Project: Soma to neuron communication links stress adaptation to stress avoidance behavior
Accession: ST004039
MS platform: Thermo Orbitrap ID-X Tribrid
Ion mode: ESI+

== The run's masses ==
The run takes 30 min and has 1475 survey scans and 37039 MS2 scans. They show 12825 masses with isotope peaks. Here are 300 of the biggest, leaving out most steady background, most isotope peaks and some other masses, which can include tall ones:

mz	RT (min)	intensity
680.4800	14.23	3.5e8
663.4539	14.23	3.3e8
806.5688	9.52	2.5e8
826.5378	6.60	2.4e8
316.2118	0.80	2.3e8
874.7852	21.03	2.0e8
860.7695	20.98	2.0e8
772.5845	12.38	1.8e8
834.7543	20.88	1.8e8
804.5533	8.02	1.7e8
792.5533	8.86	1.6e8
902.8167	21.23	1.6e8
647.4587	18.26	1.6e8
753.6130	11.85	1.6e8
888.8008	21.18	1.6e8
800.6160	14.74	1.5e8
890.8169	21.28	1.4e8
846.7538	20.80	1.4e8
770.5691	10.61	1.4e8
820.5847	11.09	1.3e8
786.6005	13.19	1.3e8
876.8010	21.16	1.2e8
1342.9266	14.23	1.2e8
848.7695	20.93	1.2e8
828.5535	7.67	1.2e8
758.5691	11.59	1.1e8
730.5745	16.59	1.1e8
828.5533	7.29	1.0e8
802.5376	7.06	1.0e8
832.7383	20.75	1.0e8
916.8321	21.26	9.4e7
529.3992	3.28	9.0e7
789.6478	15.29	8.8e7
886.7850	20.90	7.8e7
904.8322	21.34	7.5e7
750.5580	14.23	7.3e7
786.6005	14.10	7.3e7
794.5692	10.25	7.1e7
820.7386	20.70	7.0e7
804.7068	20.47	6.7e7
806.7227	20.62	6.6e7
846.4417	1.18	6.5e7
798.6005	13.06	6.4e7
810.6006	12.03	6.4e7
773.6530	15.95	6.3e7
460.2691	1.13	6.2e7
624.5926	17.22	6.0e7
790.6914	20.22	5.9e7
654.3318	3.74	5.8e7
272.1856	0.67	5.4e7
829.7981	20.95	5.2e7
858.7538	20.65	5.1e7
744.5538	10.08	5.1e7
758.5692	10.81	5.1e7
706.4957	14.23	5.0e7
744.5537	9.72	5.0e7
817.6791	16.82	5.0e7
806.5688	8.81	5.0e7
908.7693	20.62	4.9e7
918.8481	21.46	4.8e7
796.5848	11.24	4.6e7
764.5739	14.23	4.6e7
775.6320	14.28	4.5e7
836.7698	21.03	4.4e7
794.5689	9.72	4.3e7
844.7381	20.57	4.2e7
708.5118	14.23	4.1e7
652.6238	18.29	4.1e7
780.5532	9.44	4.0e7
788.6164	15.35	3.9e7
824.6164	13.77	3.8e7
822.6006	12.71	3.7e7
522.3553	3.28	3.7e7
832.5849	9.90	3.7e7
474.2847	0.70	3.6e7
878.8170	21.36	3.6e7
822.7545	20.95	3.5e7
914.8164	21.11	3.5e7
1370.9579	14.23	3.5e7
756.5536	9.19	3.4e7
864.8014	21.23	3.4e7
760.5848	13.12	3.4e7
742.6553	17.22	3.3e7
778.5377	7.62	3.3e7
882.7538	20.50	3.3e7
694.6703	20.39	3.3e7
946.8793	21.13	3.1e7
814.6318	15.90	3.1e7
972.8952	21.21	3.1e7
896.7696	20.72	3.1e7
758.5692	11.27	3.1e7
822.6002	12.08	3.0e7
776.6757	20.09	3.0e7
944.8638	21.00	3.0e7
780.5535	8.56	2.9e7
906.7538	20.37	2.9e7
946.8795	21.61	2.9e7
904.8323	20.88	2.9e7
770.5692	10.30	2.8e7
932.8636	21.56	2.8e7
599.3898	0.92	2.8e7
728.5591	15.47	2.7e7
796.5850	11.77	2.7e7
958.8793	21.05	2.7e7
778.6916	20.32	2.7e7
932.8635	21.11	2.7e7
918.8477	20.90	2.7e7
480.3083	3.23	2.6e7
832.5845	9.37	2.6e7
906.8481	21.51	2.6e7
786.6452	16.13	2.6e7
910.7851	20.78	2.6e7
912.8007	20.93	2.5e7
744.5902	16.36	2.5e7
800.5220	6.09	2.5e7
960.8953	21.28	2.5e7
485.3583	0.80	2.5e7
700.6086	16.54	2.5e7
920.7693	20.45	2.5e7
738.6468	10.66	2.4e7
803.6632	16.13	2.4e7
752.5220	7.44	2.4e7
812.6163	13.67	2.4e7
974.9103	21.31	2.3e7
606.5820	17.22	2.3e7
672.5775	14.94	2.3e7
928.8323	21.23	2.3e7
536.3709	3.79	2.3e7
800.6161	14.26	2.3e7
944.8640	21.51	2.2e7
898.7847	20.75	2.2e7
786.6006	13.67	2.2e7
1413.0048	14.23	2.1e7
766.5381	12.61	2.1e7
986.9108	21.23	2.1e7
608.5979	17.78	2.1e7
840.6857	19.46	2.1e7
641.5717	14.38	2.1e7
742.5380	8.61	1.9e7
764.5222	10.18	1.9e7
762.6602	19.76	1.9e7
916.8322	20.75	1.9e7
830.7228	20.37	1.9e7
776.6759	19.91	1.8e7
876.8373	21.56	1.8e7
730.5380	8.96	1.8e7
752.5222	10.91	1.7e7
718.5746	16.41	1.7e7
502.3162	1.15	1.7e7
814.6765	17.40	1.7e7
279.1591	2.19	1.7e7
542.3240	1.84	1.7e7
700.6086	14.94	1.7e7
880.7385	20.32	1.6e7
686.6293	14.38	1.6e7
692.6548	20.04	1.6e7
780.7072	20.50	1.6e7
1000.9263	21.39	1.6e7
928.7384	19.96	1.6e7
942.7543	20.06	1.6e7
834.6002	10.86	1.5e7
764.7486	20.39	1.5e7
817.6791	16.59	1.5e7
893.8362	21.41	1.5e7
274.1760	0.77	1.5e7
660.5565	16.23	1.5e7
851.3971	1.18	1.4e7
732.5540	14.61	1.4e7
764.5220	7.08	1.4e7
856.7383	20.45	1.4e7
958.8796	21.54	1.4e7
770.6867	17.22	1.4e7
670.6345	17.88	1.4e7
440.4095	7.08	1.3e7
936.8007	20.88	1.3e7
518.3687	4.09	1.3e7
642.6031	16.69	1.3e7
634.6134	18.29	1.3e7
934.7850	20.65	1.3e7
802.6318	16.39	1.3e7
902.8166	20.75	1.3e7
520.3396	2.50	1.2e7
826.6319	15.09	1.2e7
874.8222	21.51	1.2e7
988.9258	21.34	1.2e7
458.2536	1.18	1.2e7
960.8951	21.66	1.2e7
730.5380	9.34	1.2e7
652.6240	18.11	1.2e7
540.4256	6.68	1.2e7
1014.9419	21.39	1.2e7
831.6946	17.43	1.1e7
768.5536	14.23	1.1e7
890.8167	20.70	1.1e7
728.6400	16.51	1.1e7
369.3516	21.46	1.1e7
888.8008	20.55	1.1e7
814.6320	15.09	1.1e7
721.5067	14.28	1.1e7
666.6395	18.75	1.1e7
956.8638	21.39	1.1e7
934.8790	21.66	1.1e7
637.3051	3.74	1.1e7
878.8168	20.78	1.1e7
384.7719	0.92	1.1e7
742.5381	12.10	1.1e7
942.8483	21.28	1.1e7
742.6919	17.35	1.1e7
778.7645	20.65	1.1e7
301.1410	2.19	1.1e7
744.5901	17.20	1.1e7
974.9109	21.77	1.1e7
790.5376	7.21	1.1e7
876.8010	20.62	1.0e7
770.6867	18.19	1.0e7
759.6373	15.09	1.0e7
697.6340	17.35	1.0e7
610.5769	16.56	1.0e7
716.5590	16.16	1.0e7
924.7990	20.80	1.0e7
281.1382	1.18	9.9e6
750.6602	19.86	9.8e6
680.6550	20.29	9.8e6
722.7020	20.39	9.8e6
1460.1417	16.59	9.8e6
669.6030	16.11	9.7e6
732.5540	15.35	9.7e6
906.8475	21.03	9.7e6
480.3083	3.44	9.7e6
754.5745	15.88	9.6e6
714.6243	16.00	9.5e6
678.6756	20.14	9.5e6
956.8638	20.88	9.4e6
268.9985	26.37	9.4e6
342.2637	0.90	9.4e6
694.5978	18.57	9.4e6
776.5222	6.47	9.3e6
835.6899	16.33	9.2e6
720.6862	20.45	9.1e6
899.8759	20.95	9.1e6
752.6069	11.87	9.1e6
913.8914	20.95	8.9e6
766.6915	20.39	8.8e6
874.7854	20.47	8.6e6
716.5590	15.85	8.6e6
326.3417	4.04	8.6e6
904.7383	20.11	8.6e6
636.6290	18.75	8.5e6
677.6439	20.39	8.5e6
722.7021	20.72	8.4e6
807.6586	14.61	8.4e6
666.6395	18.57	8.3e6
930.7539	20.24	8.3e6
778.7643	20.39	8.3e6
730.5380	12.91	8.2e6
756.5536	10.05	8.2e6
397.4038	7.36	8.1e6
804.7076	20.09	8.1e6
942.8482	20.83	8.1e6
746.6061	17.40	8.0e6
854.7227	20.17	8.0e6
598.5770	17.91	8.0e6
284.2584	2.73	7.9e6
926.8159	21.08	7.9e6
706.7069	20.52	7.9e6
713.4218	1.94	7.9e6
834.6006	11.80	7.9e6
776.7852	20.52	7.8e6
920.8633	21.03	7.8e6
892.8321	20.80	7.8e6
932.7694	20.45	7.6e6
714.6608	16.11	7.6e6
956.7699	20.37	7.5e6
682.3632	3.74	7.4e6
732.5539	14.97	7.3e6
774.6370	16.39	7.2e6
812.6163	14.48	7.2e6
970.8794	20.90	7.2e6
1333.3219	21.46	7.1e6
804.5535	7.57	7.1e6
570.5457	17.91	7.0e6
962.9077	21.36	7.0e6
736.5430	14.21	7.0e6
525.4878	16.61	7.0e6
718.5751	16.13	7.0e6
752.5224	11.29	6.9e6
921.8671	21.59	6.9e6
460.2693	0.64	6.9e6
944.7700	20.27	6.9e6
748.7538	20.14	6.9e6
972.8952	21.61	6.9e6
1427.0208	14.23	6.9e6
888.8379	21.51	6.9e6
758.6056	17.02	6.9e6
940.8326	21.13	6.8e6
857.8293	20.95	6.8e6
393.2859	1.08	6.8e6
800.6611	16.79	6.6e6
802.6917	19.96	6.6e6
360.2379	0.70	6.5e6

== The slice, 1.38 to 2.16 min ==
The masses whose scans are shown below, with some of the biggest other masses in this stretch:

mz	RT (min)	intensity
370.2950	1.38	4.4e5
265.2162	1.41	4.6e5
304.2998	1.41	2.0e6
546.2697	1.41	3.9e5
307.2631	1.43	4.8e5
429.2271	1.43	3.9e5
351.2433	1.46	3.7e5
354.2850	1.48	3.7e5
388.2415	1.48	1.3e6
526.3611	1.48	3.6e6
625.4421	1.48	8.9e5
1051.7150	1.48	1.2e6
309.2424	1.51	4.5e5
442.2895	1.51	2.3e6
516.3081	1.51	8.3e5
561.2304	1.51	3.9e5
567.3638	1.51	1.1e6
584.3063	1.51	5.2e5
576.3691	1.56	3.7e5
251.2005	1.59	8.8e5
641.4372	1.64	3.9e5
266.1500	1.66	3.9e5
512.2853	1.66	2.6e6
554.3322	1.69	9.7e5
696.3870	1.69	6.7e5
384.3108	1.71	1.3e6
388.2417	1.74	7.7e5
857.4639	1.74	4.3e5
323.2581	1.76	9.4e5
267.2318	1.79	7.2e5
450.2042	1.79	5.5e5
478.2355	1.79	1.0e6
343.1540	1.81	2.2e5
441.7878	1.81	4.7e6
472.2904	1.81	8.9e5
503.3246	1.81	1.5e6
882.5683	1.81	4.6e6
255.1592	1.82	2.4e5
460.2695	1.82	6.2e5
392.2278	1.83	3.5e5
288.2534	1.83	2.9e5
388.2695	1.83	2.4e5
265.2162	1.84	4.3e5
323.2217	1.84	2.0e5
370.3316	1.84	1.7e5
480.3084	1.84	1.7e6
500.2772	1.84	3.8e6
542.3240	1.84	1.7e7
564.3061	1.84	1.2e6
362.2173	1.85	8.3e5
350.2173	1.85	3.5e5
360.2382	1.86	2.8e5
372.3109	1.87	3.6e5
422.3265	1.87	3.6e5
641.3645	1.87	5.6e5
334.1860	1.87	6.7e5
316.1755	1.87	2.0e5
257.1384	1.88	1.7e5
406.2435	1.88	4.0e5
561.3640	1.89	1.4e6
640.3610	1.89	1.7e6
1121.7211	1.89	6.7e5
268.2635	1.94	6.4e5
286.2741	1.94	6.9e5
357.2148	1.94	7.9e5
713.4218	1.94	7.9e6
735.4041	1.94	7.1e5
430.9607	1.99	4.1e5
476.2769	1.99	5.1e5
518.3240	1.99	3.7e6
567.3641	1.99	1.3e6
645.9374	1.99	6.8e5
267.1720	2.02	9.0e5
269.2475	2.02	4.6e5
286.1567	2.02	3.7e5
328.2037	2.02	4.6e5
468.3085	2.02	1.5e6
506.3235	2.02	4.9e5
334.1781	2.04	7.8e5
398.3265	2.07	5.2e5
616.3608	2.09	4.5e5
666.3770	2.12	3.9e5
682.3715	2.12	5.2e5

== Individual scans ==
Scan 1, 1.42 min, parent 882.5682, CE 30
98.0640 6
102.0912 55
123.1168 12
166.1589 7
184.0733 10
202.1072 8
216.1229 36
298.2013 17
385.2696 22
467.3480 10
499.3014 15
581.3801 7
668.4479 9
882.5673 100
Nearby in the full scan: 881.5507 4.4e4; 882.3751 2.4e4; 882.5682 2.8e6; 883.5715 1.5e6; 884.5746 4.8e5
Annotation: Low-mass fragments fit 166.1589 C11H20N+, 123.1168 C9H15+, 102.0912 C5H12NO+. No confident formula. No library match.

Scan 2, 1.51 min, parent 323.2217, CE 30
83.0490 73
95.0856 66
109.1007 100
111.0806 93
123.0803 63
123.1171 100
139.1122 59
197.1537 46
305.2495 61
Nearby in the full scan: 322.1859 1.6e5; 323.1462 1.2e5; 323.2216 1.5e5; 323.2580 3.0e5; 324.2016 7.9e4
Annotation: Ion formula C19H31O4+; adduct and structure open. (p = 0.99).
Peaks: 197.1537 C12H21O2+ (C7H10O2 lost); 139.1122 C9H15O+ (C10H16O3 lost); 123.1171 C9H15+; 123.0803 C8H11O+; 111.0806 C7H11O+; 109.1007 C8H13+; 95.0856 C7H11+; 83.0490 C5H7O+

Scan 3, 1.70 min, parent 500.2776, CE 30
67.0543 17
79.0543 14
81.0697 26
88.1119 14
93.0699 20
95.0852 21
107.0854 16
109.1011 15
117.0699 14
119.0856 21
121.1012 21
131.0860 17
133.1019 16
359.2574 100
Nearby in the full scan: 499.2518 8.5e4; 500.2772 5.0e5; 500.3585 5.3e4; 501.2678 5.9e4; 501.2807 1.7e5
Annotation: Fragments are those of a lysophosphatidylethanolamine. Mass fits LPE 20:5, C25H42NO7P, as [M+H]+. The chain is known only by its carbons and double bonds.
Peaks: 359.2574 C23H35O3+ (C2H8NO4P lost); 133.1019 C10H13+; 131.0860 C10H11+; 121.1012 C9H13+; 119.0856 C9H11+; 117.0699 C9H9+; 109.1011 C8H13+; 107.0854 C8H11+; 95.0852 C7H11+; 93.0699 C7H9+; 88.1119 C5H14N+; 81.0697 C6H9+; 79.0543 C6H7+; 67.0543 C5H7+

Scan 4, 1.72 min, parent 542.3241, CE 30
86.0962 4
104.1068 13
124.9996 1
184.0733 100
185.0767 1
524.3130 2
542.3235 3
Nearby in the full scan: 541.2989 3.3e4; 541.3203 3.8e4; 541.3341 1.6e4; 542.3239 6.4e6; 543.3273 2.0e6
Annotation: lysophosphatidylcholine; LPC 20:5; C28H48NO7P; [M+H]+. The chain is known only by its carbons and double bonds.
Peaks: 542.3235 C28H49NO7P+ precursor; 184.0733 C5H15NO4P+; 104.1068 C5H14NO+

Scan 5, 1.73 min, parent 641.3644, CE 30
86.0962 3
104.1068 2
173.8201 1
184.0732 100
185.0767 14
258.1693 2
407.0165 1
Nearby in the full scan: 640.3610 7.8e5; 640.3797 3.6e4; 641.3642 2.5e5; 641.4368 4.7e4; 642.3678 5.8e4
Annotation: Candidate ion formulas, none certain: C32H53N2O11+, score 0.44. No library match.

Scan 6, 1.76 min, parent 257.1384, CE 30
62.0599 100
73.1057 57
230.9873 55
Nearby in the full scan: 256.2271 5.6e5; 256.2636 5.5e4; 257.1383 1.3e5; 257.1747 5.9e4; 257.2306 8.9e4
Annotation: Best ion formula, uncertain: C13H21O5+. This ion alone may not settle the call. The spectrum may be mixed.

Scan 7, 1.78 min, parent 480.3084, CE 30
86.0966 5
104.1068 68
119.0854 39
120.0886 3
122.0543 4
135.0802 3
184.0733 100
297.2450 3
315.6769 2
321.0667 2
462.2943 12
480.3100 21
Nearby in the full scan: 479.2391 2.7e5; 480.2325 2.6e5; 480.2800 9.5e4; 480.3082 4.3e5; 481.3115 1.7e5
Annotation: Tentatively the lipid LPC 15:1 (C23H46NO7P, [M+H]+). (p = 0.55) The spectrum may be mixed.
Peaks: 480.3100 C23H47NO7P+ precursor; 184.0733 C5H15NO4P+; 119.0854 C9H11+; 104.1068 C5H14NO+; 86.0966 C5H12N+

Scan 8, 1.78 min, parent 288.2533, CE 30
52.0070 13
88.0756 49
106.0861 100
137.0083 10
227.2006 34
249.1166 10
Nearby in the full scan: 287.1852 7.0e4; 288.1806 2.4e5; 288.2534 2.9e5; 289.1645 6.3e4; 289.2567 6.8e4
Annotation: [M+H]+ of C16H33NO3: Lauryl diethanolamide, CCCCCCCCCCCC(=O)N(CCO)CCO, or an isomer much like it. (p = 0.98). Class: Fatty Acyls.
Peaks: 227.2006 C14H27O2+ (C2H7NO lost); 106.0861 C4H12NO2+ (C12H22O lost); 88.0756 C4H10NO+
Possible structures for C16H33NO3 [M+H]+ (probability): Lauryl diethanolamide, CCCCCCCCCCCC(=O)N(CCO)CCO 16%; none of these 84%

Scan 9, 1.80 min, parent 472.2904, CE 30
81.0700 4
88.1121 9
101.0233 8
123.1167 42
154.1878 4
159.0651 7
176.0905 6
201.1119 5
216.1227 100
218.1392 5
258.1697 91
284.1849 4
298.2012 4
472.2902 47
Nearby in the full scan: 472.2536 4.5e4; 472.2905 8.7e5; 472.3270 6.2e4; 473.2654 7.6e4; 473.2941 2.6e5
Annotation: Formula only (level 4): ion C24H42NO8+; adduct uncertain.
Peaks: 472.2902 C24H42NO8+ precursor; 298.2012 C16H28NO4+ (C8H14O4 lost); 258.1697 C13H24NO4+; 218.1392 C10H20NO4+; 216.1227 C10H18NO4+; 201.1119 C10H17O4+; 176.0905 C7H14NO4+; 159.0651 C7H11O4+; 123.1167 C9H15+; 101.0233 C4H5O3+; 81.0700 C6H9+

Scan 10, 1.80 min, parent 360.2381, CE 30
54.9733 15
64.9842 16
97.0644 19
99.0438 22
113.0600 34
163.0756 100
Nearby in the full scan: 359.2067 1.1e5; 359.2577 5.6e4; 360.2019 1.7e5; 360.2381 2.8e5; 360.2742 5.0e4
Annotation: Best ion formula, uncertain: C18H34NO6+. This scan alone may not settle the call. (p = 0.83).
Peaks: 163.0756 C10H11O2+; 113.0600 C6H9O2+; 99.0438 C5H7O2+; 97.0644 C6H9O+

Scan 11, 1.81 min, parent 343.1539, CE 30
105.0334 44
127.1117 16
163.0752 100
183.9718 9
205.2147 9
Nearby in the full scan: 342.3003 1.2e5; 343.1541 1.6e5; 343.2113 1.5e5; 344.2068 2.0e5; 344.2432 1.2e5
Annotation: Tentatively Di(propylene glycol) dibenzoate, CC(COCC(C)OC(=O)c1ccccc1)OC(=O)c1ccccc1 (C20H22O5, [M+H]+). (p = 0.56) The spectrum may be mixed.
Peaks: 163.0752 C10H11O2+ (C10H12O3 lost); 127.1117 C8H15O+; 105.0334 C7H5O+
Possible structures for C20H22O5 [M+H]+ (probability): Di(propylene glycol) dibenzoate, CC(COCC(C)OC(=O)c1ccccc1)OC(=O)c1ccccc1 56%; 3-(3-benzoyloxypropoxy)propyl benzoate, O=C(OCCCOCCCOC(=O)c1ccccc1)c1ccccc1 14%; 2-(2-benzoyloxypropoxy)propyl benzoate, CC(COC(=O)c1ccccc1)OCC(C)OC(=O)c1ccccc1 11%; 2-(1-benzoyloxypropan-2-yloxy)propyl benzoate, CC(COC(=O)c1ccccc1)OC(C)COC(=O)c1ccccc1 6%; none of these 13%

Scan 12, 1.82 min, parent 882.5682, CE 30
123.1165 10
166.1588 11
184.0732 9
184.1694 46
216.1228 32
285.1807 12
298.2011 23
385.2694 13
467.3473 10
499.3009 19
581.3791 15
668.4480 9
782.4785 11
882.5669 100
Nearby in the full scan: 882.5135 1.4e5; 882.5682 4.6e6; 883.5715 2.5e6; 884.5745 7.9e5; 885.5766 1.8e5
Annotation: Low-mass fragments fit 166.1588 C11H20N+, 123.1165 C9H15+. No confident formula. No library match.

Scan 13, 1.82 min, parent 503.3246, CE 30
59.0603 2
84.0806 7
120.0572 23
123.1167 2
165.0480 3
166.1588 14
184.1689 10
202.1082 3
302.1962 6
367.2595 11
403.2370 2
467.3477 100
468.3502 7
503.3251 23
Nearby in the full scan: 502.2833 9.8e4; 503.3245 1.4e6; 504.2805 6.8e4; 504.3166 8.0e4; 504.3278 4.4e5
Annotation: Neutral losses: HCl to 467.3477. Low-mass fragments fit 166.1588 C11H20N+, 84.0806 C5H10N+. Candidate ion formulas, none certain: C26H48ClN2O5+, score 0.13. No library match.

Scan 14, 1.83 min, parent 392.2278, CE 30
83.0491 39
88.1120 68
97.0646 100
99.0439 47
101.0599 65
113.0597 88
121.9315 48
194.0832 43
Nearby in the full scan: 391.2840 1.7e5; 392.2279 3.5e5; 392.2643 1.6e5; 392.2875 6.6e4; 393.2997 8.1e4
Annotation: Best ion formula, uncertain: C18H34NO8+. This scan alone may not settle the call. (p = 0.76).
Peaks: 113.0597 C6H9O2+; 101.0599 C5H9O2+; 99.0439 C5H7O2+; 97.0646 C6H9O+; 88.1120 C5H14N+; 83.0491 C5H7O+

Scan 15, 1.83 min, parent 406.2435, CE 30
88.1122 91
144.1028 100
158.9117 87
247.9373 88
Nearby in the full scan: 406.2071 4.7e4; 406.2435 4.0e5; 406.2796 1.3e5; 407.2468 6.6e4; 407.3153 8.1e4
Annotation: Best ion formula, uncertain: C19H36NO8+. This scan alone may not settle the call.

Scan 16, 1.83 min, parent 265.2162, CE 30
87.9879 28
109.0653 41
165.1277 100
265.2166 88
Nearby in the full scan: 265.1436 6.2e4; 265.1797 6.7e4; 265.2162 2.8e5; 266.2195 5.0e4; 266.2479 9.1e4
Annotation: Best ion formula, uncertain: C17H29O2+. (p = 0.76).
Peaks: 265.2166 C17H29O2+ precursor; 165.1277 C11H17O+ (C6H12O lost); 109.0653 C7H9O+ (C10H20O lost)

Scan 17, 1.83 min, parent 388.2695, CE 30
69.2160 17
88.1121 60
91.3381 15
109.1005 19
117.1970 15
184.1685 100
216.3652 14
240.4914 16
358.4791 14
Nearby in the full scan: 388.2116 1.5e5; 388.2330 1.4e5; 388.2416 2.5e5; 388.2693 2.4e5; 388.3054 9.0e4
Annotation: Best ion formula, uncertain: C20H38NO6+. (p = 0.64) The spectrum may be mixed.
Peaks: 184.1685 C11H22NO+; 109.1005 C8H13+; 88.1121 C5H14N+

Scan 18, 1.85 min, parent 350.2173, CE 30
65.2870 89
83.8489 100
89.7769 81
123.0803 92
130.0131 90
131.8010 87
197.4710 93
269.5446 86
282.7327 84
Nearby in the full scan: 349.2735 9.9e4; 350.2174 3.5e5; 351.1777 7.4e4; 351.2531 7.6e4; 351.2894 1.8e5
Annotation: Ion formula C16H32NO7+; adduct and structure open. This scan alone may not settle the call. Much of the strong signal is not assigned to this ion.

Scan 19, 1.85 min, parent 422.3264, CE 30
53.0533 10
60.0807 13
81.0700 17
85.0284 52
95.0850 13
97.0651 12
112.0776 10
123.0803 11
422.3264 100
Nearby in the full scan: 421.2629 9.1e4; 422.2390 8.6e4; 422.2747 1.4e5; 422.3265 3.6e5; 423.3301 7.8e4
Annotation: Ion formula C25H44NO4+; adduct and structure open. (p = 1.00).
Peaks: 422.3264 C25H44NO4+ precursor; 123.0803 C8H11O+; 97.0651 C6H9O+; 95.0850 C7H11+; 85.0284 C4H5O2+; 81.0700 C6H9+; 60.0807 C3H10N+

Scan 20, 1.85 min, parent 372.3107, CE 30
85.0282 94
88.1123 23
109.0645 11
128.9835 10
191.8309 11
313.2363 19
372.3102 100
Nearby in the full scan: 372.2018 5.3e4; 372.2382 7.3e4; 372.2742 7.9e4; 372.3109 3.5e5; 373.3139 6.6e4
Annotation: Ion formula C21H42NO4+; adduct and structure open. (p = 0.98). Class: Fatty Acyls.
Peaks: 372.3102 C21H42NO4+ precursor; 313.2363 C18H33O4+ (C3H9N lost); 109.0645 C7H9O+; 88.1123 C5H14N+; 85.0282 C4H5O2+

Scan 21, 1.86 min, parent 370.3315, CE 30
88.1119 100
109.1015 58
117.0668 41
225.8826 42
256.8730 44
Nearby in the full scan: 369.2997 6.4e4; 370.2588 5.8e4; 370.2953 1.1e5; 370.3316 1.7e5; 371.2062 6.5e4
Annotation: Ion formula C22H44NO3+; adduct and structure open. (p = 0.95).
Peaks: 109.1015 C8H13+; 88.1119 C5H14N+

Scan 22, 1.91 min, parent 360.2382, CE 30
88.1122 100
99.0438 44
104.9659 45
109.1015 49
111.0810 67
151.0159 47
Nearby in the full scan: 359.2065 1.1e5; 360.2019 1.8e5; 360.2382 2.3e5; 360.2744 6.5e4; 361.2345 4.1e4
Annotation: Best ion formula, uncertain: C18H34NO6+. This scan alone may not settle the call. (p = 0.88) The spectrum may be mixed.
Peaks: 111.0810 C7H11O+; 109.1015 C8H13+; 99.0438 C5H7O2+; 88.1122 C5H14N+

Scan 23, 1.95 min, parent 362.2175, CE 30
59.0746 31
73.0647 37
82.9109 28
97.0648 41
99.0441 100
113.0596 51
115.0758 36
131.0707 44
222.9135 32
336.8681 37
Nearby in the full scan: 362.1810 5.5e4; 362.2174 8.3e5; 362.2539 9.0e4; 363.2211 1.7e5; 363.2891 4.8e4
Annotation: Likely formula C17H28O7 ([M+NH4]+, ion C17H32NO7+). (p = 0.71).
Peaks: 131.0707 C6H11O3+; 115.0758 C6H11O2+; 113.0596 C6H9O2+; 99.0441 C5H7O2+; 97.0648 C6H9O+; 73.0647 C4H9O+
Possible structures for C17H28O7 [M+NH4]+ (probability): [6-oxo-6-(2-prop-2-enoyloxyethoxy)hexyl] 6-hydroxyhexanoate, C=CC(=O)OCCOC(=O)CCCCCOC(=O)CCCCCO 43%; none of these 57%

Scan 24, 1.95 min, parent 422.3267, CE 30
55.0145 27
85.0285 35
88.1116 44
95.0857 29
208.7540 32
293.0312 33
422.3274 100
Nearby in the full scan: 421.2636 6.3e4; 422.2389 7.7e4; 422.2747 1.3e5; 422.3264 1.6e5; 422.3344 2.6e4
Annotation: Best ion formula, uncertain: C25H44NO4+. This scan alone may not settle the call. (p = 0.88) The spectrum may be mixed.
Peaks: 422.3274 C25H44NO4+ precursor; 95.0857 C7H11+; 88.1116 C5H14N+; 85.0285 C4H5O2+

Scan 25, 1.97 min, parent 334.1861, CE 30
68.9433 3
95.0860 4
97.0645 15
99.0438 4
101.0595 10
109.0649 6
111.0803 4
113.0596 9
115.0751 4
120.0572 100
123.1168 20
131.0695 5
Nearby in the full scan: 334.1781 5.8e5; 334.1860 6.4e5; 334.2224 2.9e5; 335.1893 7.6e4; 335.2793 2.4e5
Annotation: Best ion formula, uncertain: C15H28NO7+. This ion alone may not settle the call. (p = 0.71) The spectrum may be mixed.
Peaks: 131.0695 C6H11O3+; 123.1168 C9H15+; 120.0572 C8H8O+•; 113.0596 C6H9O2+; 109.0649 C7H9O+; 101.0595 C5H9O2+; 99.0438 C5H7O2+; 97.0645 C6H9O+; 95.0860 C7H11+

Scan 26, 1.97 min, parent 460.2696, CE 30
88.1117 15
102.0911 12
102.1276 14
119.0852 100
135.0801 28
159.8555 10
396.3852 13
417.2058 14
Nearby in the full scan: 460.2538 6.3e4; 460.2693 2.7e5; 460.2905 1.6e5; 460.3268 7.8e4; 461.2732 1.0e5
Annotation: Best ion formula, uncertain: C26H38NO6+. This scan alone may not settle the call. (p = 0.80) The spectrum may be mixed.
Peaks: 135.0801 C9H11O+; 119.0852 C9H11+

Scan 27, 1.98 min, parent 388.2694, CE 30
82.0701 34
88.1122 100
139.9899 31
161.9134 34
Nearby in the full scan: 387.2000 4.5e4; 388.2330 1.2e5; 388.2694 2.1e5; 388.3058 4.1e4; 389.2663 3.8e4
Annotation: Best ion formula, uncertain: C20H38NO6+. This scan alone may not settle the call. (p = 0.71) The spectrum may be mixed.
Peaks: 88.1122 C5H14N+

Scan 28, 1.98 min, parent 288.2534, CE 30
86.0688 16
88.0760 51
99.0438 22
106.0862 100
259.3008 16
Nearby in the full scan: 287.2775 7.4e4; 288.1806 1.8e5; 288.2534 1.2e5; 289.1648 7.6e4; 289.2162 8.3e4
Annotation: Likely formula C16H33NO3 ([M+H]+, ion C16H34NO3+). (p = 0.89) The spectrum may be mixed.
Peaks: 106.0862 C4H12NO2+ (C12H22O lost); 99.0438 C5H7O2+; 88.0760 C4H10NO+
Possible structures for C16H33NO3 [M+H]+ (probability): Lauryl diethanolamide, CCCCCCCCCCCC(=O)N(CCO)CCO 32%; none of these 68%

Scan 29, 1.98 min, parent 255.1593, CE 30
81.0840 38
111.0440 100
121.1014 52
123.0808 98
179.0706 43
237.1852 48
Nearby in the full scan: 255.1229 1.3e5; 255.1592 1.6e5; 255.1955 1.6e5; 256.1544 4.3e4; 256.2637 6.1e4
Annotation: Best ion formula, uncertain: C14H23O4+. This scan alone may not settle the call. (p = 0.77) The spectrum may be mixed.
Peaks: 123.0808 C8H11O+ (C6H12O3 lost); 121.1014 C9H13+ (C5H10O4 lost); 111.0440 C6H7O2+ (C8H16O2 lost)

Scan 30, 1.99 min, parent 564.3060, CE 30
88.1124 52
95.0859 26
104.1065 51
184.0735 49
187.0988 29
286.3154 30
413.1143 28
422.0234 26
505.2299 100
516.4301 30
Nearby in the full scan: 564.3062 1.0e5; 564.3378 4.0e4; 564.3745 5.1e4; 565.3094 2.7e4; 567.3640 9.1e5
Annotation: This mass peaks at the same time as that of scan 4, and together they fit one molecule, C28H48NO7P, as [M+H]+ there and [M+Na]+ here. So this ion is probably C28H48NNaO7P+.

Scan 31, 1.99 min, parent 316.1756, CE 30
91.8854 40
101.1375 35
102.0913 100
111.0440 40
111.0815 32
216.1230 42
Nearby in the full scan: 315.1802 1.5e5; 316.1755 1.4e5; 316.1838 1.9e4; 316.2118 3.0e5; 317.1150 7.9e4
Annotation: Ion formula C15H26NO6+; adduct and structure open. This scan alone may not settle the call. (p = 0.91) The spectrum may be mixed.
Peaks: 216.1230 C10H18NO4+ (C5H8O2 lost); 111.0440 C6H7O2+; 102.0913 C5H12NO+

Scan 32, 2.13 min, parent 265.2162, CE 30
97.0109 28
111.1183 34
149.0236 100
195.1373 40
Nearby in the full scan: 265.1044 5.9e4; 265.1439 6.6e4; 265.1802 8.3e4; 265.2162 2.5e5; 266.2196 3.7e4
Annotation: Best ion formula, uncertain: C17H29O2+. This scan alone may not settle the call. Much of the strong signal is not assigned to this ion. The spectrum may be mixed.

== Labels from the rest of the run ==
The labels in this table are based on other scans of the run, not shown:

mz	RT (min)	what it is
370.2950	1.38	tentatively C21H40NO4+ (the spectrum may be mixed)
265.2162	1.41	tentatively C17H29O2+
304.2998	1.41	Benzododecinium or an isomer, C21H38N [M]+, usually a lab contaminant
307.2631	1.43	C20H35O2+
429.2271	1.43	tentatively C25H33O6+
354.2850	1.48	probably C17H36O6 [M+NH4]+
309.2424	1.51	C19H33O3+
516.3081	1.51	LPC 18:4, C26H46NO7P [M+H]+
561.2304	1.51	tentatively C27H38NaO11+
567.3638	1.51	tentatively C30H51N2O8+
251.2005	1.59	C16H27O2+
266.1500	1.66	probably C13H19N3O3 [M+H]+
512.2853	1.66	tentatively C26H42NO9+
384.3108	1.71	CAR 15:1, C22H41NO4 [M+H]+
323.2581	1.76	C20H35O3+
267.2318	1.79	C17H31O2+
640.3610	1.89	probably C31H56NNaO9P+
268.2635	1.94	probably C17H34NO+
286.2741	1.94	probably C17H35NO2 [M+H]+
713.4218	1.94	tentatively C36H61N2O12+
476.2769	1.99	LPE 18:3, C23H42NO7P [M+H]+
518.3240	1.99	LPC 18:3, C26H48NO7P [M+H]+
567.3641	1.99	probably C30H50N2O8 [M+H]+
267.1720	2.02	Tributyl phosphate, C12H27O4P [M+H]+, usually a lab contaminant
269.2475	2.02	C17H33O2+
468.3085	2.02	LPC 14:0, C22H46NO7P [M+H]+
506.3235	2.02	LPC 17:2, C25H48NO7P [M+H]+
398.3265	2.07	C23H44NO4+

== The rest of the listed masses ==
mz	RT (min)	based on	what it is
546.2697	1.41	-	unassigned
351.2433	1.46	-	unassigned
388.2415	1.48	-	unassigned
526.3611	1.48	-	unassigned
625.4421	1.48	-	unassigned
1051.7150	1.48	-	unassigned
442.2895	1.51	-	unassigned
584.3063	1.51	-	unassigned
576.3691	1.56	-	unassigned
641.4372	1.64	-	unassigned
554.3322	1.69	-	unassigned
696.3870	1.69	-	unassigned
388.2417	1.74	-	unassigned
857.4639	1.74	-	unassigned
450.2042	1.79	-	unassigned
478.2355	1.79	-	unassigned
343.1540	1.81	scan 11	tentatively Di(propylene glycol) dibenzoate, C20H22O5 [M+H]+ (the spectrum may be mixed), usually a lab contaminant
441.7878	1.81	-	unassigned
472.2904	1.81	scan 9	C24H42NO8+
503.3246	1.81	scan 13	unassigned
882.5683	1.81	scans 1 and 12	unassigned
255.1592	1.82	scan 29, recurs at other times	tentatively C14H23O4+ (the spectrum may be mixed) (perhaps background, or a peak's tail)
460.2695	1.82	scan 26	tentatively C26H38NO6+ (the spectrum may be mixed)
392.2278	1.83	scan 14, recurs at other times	tentatively C18H34NO8+ (perhaps background, or a peak's tail)
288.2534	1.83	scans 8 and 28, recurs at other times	Lauryl diethanolamide or an isomer, C16H33NO3 [M+H]+, usually a lab contaminant (perhaps background, or a peak's tail)
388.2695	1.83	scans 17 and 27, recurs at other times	tentatively C20H38NO6+ (the spectrum may be mixed) (perhaps background, or a peak's tail)
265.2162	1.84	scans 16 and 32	tentatively C17H29O2+
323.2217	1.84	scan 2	C19H31O4+
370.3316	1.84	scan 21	C22H44NO3+
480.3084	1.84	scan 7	tentatively LPC 15:1, C23H46NO7P [M+H]+ (the spectrum may be mixed)
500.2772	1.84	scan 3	LPE 20:5, C25H42NO7P [M+H]+
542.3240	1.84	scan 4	LPC 20:5, C28H48NO7P [M+H]+
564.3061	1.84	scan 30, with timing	probably [M+Na]+ of the molecule that gives 542.3240 (LPC 20:5)
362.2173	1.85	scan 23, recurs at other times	probably C17H28O7 [M+NH4]+ (perhaps background, or a peak's tail)
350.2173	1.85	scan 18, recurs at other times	probably C16H32NO7+ (the spectrum may be mixed) (perhaps background, or a peak's tail)
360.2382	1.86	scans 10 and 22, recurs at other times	tentatively C18H34NO6+ (perhaps background, or a peak's tail)
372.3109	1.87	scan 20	C21H42NO4+
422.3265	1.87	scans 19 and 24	C25H44NO4+
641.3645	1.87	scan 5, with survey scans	probably an isotope peak of 640.3610
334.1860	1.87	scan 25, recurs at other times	tentatively C15H28NO7+ (the spectrum may be mixed) (perhaps background, or a peak's tail)
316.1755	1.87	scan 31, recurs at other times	probably C15H26NO6+ (the spectrum may be mixed) (perhaps background, or a peak's tail)
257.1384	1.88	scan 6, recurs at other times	tentatively C13H21O5+ (the spectrum may be mixed) (perhaps background, or a peak's tail)
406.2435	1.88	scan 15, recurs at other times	tentatively C19H36NO8+ (perhaps background, or a peak's tail)
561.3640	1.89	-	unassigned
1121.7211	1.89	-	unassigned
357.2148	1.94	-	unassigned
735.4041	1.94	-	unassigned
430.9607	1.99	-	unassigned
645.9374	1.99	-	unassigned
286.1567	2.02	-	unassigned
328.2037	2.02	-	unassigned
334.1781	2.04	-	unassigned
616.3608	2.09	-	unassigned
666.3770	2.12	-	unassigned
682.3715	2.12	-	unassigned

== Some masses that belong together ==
- At 1.84 min, 2 masses probably come from one molecule, LPC 20:5 (C28H48NO7P): 542.3240 [M+H]+ and 564.3061 [M+Na]+.